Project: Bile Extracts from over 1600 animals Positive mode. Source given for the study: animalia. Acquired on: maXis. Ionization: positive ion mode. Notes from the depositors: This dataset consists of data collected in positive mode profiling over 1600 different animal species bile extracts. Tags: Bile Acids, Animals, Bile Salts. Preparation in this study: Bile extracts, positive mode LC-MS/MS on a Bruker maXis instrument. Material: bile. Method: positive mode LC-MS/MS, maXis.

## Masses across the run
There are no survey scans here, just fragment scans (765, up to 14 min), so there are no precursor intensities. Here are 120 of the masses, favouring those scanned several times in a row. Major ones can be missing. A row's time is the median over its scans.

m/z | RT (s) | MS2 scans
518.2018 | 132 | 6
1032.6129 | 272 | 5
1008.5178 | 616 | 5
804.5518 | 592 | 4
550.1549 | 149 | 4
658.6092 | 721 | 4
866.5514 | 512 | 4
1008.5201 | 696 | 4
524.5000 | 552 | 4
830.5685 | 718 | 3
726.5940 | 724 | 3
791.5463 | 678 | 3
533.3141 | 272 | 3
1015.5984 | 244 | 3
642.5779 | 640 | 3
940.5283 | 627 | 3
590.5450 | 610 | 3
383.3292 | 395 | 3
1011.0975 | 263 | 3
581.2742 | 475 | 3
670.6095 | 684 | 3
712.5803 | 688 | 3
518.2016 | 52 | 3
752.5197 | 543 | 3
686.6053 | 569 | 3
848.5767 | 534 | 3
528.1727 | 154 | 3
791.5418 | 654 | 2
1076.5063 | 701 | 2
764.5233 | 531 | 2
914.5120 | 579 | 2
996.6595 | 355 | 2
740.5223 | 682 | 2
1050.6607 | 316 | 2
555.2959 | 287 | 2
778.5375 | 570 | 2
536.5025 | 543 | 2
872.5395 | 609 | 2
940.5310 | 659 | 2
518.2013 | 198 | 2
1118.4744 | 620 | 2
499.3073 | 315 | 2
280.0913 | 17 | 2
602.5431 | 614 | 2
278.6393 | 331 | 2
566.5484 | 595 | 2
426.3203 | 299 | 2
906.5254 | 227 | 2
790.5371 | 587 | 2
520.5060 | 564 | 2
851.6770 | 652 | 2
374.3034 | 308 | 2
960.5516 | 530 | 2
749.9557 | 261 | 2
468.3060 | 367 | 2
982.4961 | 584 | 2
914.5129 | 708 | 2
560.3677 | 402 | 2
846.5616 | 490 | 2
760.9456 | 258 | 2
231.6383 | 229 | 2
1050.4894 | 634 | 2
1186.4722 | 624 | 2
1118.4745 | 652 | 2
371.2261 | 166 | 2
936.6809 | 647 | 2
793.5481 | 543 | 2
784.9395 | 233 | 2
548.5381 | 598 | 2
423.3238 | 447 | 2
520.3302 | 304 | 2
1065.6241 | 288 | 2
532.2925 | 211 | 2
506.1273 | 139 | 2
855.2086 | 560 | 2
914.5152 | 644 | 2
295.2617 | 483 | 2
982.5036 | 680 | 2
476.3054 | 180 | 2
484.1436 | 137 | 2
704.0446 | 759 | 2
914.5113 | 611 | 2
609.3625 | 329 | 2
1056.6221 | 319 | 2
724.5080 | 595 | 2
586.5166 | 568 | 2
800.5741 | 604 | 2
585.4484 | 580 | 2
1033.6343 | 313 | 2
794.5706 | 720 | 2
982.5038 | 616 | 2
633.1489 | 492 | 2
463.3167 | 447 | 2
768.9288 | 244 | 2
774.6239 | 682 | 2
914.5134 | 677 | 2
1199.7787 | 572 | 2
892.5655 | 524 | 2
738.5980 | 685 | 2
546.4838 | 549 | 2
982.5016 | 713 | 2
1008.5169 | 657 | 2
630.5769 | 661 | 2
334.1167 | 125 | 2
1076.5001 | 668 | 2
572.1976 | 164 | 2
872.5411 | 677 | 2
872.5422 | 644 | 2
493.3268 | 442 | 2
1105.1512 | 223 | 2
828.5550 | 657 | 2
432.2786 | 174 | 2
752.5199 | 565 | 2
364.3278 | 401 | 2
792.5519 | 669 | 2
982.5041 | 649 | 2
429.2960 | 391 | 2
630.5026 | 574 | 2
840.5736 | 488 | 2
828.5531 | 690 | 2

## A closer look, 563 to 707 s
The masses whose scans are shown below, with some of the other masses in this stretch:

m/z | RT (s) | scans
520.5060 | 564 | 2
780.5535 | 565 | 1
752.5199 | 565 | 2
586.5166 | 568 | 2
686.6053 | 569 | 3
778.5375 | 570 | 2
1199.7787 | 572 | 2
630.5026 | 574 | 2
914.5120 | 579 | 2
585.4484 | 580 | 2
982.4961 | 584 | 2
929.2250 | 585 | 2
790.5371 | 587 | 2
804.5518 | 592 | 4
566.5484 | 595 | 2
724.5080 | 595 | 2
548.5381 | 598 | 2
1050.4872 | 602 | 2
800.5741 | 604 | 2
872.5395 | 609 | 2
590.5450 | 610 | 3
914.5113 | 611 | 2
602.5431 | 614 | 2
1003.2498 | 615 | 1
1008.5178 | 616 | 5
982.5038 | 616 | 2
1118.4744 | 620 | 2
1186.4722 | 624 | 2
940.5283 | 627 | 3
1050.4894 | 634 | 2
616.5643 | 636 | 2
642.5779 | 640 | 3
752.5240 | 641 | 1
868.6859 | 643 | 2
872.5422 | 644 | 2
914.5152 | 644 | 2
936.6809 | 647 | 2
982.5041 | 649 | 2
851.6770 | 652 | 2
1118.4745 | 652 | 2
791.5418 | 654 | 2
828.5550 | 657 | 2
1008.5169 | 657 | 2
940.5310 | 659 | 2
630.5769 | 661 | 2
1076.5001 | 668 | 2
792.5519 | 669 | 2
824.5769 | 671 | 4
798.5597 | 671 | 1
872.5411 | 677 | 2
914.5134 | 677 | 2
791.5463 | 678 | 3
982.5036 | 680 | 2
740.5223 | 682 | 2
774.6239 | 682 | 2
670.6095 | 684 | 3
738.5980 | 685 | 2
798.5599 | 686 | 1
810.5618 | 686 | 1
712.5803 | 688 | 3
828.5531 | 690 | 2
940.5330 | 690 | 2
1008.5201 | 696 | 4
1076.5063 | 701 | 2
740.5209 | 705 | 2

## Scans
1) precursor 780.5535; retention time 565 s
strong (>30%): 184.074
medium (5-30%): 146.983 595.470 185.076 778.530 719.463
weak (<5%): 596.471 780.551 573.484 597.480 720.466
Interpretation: Likely formula C44H78NO8P ([M+H]+, ion C44H79NO8P+). Confidence 0.96. Class: Glycerophospholipids.
Peaks:
  146.983 C4H4O4P+
  184.074 C5H15NO4P+
  780.551 C44H79NO8P+ precursor

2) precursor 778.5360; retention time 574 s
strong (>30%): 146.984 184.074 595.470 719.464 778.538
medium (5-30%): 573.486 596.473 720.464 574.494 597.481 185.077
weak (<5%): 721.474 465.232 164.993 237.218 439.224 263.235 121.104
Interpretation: Ion formula C44H77NO8P+; adduct and structure open. Confidence 0.97. Class: Glycerophospholipids.
Peaks:
  146.984 C4H4O4P+
  184.074 C5H15NO4P+
  573.486 C37H65O4+
  574.494 C33H69NO4P+
  719.464 C41H68O8P+ (C3H9N lost)
  720.464 C40H67NO8P+ (C4H10 lost)
  778.538 C44H77NO8P+ precursor

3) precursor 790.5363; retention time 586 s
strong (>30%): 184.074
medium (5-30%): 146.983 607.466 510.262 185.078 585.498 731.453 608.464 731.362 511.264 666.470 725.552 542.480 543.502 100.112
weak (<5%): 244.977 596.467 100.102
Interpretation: Tentative composition C45H77NO8P+. Confidence 0.76.
Peaks:
  100.112 C6H14N+
  184.074 C5H15NO4P+
  510.262 C26H41NO7P+
  542.480 C32H64NO5+

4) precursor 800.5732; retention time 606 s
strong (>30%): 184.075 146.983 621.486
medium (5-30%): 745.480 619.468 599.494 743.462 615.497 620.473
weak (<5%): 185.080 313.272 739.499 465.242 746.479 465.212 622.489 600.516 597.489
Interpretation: Likely formula C44H82NO9P ([M+H]+, ion C44H83NO9P+). Confidence 0.88.
Peaks:
  615.497 C39H67O5+

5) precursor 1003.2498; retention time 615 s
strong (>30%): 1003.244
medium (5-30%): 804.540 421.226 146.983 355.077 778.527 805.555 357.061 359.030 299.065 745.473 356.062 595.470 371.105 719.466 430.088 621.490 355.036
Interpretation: Reads as siloxane background ion. This scan alone may not settle the call. Confidence 0.93.

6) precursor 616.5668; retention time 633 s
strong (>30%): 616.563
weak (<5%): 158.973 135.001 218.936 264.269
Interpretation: Tentative composition C40H74NO3+. This scan alone may not settle the call.

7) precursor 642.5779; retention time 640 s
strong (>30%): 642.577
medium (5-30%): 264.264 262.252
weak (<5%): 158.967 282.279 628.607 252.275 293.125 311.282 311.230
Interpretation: Tentative composition C42H76NO3+.

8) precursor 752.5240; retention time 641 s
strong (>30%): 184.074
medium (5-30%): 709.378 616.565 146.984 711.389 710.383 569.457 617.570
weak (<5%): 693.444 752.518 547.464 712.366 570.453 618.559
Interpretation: Likely the lipid PC 34:5 (C42H74NO8P, [M+H]+). This scan alone may not settle the call. Confidence 0.80.
Peaks:
  146.984 C4H4O4P+
  184.074 C5H15NO4P+
  616.565 C40H74NO3+
  752.518 C42H75NO8P+ precursor

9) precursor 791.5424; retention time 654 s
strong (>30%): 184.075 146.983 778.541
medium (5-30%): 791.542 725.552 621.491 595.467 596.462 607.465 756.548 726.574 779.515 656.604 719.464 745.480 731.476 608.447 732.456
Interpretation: Tentative composition C45H77NO8P+. What was isolated is the M+1 isotope of that ion. Confidence 0.50.

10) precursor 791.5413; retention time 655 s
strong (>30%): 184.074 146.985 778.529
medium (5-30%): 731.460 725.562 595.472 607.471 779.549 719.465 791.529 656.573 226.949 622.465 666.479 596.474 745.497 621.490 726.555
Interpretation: Tentative composition C45H77NO8P+. What was isolated is the M+1 isotope of that ion. Confidence 0.61.

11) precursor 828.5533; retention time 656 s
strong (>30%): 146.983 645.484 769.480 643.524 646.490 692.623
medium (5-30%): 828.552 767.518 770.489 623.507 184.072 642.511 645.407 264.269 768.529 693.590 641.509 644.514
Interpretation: Ion formula C46H80NNaO8P+; adduct and structure open. Confidence 0.92. Class: Glycerophospholipids. This scan alone may not settle the call.
Peaks:
  146.983 C2H5NaO4P+
  768.529 C44H76NNaO6P+ (C2H4O2 lost)
  769.480 C43H71NaO8P+ (C3H9N lost)
  828.552 C46H80NNaO8P+ precursor

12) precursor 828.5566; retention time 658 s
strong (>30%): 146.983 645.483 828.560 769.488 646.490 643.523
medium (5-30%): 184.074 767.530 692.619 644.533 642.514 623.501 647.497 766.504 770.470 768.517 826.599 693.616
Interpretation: Tentative composition C46H80NNaO8P+. This scan alone may not settle the call. Confidence 0.82.
Peaks:
  770.470 C42H70NNaO8P+ (C4H10 lost)
  828.560 C46H80NNaO8P+ precursor

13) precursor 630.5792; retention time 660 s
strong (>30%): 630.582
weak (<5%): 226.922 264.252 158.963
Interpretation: Tentative composition C39H77NNaO3+. This scan alone may not settle the call.

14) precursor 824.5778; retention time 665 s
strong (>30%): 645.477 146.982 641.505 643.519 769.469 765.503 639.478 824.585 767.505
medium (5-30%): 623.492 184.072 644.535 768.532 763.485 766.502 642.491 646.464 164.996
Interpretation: Tentative composition C46H83NO9P+. This scan alone may not settle the call. Confidence 0.75.
Peaks:
  164.996 C4H6O5P+
  184.072 C5H15NO4P+
  639.478 C37H68O6P+
  765.503 C43H74O9P+ (C3H9N lost)
  766.502 C42H73NO9P+ (C4H10 lost)
  824.585 C46H83NO9P+ precursor

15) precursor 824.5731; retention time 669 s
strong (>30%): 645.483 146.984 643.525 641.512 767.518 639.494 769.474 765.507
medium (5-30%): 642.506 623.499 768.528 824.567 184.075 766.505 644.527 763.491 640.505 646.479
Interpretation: Likely the lipid PC 38:5;O (C46H82NO9P, [M+H]+). Confidence 0.71.
Peaks:
  146.984 C4H4O4P+
  646.479 C35H69NO7P+
  765.507 C43H74O9P+ (C3H9N lost)
  766.505 C42H73NO9P+ (C4H10 lost)
  767.518 C43H76O9P+ (C3H7N lost)

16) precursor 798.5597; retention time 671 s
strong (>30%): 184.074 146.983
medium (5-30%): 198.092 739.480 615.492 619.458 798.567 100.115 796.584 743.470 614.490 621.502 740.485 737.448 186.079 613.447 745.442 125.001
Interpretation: Likely formula C44H80NO9P ([M+H]+, ion C44H81NO9P+). Confidence 0.76. Class: Glycerophospholipids.
Peaks:
  125.001 C2H6O4P+
  146.983 C4H4O4P+
  198.092 C13H12NO+
  613.447 C31H66O9P+
  615.492 C39H68O3P+
  621.502 C38H70O4P+
  798.567 C44H81NO9P+ precursor

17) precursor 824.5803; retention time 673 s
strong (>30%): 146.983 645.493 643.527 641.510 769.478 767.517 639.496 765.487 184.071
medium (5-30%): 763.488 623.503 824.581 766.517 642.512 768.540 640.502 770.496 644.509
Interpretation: Tentative composition C46H83NO9P+. This scan alone may not settle the call.

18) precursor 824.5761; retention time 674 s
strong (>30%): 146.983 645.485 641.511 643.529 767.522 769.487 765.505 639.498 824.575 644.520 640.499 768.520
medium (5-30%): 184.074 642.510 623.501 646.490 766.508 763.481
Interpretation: Likely the lipid PC 38:5;O (C46H82NO9P, [M+H]+). Confidence 0.70.
Peaks:
  146.983 C4H4O4P+
  184.074 C5H15NO4P+
  644.520 C40H71NO3P+
  765.505 C43H74O9P+ (C3H9N lost)
  767.522 C43H76O9P+ (C3H7N lost)
  768.520 C42H75NO9P+ (C4H8 lost)
  824.575 C46H83NO9P+ precursor

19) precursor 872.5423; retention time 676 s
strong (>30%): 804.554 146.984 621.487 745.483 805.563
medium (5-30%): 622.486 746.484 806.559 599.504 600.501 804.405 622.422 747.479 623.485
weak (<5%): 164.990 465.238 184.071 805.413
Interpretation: Tentative composition C47H80NNaO10P+. Another ion of the same compound would help confirm this. Confidence 0.63.
Peaks:
  146.984 C4H4O4P+

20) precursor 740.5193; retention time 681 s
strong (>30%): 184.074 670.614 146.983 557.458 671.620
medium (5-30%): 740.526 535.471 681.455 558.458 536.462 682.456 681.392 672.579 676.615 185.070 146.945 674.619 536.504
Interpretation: Tentative composition C41H75NO8P+.

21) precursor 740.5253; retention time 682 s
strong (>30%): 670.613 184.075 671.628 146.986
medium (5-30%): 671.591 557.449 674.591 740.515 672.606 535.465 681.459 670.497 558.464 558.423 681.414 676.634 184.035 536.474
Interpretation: Tentative composition C41H75NO8P+. This scan alone may not settle the call.

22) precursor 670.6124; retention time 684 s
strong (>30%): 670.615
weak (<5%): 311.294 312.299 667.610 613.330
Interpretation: Tentative composition C44H80NO3+. This scan alone may not settle the call.

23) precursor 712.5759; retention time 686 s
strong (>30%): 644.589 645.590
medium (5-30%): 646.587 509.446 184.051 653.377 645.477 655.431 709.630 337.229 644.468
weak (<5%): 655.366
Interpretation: Tentative formulas, best first: C45H79NO3P+ 0.09. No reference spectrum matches.

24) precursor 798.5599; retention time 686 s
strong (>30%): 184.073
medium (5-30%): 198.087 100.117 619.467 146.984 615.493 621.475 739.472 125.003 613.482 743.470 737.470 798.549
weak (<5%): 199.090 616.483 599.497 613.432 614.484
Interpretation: Likely formula C44H80NO9P ([M+H]+, ion C44H81NO9P+). Confidence 0.76. Class: Glycerophospholipids.
Peaks:
  146.984 C4H4O4P+
  184.073 C5H15NO4P+
  615.493 C39H68O3P+

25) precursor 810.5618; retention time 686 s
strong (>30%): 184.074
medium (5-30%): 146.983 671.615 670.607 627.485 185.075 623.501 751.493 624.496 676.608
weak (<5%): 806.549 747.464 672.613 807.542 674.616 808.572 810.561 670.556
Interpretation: Likely formula C45H80NO9P ([M+H]+, ion C45H81NO9P+). Confidence 0.74. Class: Glycerophospholipids.
Peaks:
  184.074 C5H15NO4P+
  751.493 C42H72O9P+ (C3H9N lost)
  810.561 C45H81NO9P+ precursor

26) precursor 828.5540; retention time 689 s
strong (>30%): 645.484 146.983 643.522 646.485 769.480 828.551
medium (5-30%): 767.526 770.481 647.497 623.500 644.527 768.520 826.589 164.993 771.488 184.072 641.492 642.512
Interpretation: Tentatively the lipid PC 38:6 (C46H80NO8P, [M+Na]+). Confidence 0.54.
Peaks:
  146.983 C2H5NaO4P+
  769.480 C43H71NaO8P+ (C3H9N lost)
  770.481 C42H70NNaO8P+ (C4H10 lost)
  771.488 C43H73NaO8P+ (C3H7N lost)
  828.551 C46H80NNaO8P+ precursor

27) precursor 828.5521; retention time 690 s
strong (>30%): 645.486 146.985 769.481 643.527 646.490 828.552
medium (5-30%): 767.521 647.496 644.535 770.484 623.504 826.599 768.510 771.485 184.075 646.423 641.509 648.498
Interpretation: Tentatively the lipid PC 38:6 (C46H80NO8P, [M+Na]+). Confidence 0.54.
Peaks:
  146.985 C4H4O4P+
  769.481 C43H71NaO8P+ (C3H9N lost)
  828.552 C46H80NNaO8P+ precursor

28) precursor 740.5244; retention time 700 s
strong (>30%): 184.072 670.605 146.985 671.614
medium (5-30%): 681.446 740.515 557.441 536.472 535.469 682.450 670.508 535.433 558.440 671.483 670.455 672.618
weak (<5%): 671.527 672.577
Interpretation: Tentative composition C41H75NO8P+. Confidence 0.77. Class: Glycerophospholipids.
Peaks:
  146.985 C4H4O4P+
  184.072 C5H15NO4P+
  536.472 C33H62NO4+
  670.455 C40H65NO5P+
  681.446 C38H66O8P+ (C3H9N lost)

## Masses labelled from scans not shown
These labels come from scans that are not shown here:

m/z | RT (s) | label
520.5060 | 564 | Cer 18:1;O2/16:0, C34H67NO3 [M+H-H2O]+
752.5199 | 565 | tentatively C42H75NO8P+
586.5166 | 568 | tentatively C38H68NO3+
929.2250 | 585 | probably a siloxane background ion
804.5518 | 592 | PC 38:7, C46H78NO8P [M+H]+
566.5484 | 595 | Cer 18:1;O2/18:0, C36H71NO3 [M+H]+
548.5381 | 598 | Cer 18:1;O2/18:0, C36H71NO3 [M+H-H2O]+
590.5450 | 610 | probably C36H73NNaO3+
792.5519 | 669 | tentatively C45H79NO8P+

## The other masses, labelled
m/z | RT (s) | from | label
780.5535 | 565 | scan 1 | probably C44H78NO8P [M+H]+
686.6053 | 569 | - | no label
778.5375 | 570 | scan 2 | C44H77NO8P+
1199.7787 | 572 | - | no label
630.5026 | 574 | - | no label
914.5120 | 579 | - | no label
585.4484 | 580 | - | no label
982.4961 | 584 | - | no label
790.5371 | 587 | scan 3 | tentatively C45H77NO8P+
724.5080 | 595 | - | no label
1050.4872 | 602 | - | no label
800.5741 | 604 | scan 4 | probably C44H82NO9P [M+H]+
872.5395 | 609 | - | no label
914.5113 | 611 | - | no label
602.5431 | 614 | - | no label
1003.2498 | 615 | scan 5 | probably a siloxane background ion
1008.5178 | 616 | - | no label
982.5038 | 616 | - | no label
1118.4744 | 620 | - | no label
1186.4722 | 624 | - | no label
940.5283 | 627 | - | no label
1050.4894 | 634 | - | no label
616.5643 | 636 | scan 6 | tentatively C40H74NO3+
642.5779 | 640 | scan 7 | tentatively C42H76NO3+
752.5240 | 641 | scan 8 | likely PC 34:5, C42H74NO8P [M+H]+
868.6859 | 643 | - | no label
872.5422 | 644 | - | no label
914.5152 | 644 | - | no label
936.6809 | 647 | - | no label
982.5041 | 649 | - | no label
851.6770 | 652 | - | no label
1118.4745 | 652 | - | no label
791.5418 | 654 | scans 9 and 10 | perhaps an isotope peak of C45H77NO8P+
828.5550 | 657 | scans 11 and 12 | probably C46H80NNaO8P+
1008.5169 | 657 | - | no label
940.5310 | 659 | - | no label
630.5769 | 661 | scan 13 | tentatively C39H77NNaO3+
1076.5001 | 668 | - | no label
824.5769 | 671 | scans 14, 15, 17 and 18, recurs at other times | likely PC 38:5;O, C46H82NO9P [M+H]+ (perhaps background, or a peak's tail)
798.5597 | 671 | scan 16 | probably C44H80NO9P [M+H]+
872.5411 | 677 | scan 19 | tentatively C47H80NNaO10P+
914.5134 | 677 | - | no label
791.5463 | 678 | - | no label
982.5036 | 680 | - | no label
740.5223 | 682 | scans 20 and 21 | tentatively C41H75NO8P+
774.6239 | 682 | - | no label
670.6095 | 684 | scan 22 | tentatively C44H80NO3+
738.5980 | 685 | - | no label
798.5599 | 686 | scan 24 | probably C44H80NO9P [M+H]+
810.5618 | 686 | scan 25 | probably C45H80NO9P [M+H]+
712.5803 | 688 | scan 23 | no label
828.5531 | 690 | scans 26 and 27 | tentatively PC 38:6, C46H80NO8P [M+Na]+
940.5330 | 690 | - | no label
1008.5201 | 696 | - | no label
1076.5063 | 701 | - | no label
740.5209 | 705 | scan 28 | tentatively C41H75NO8P+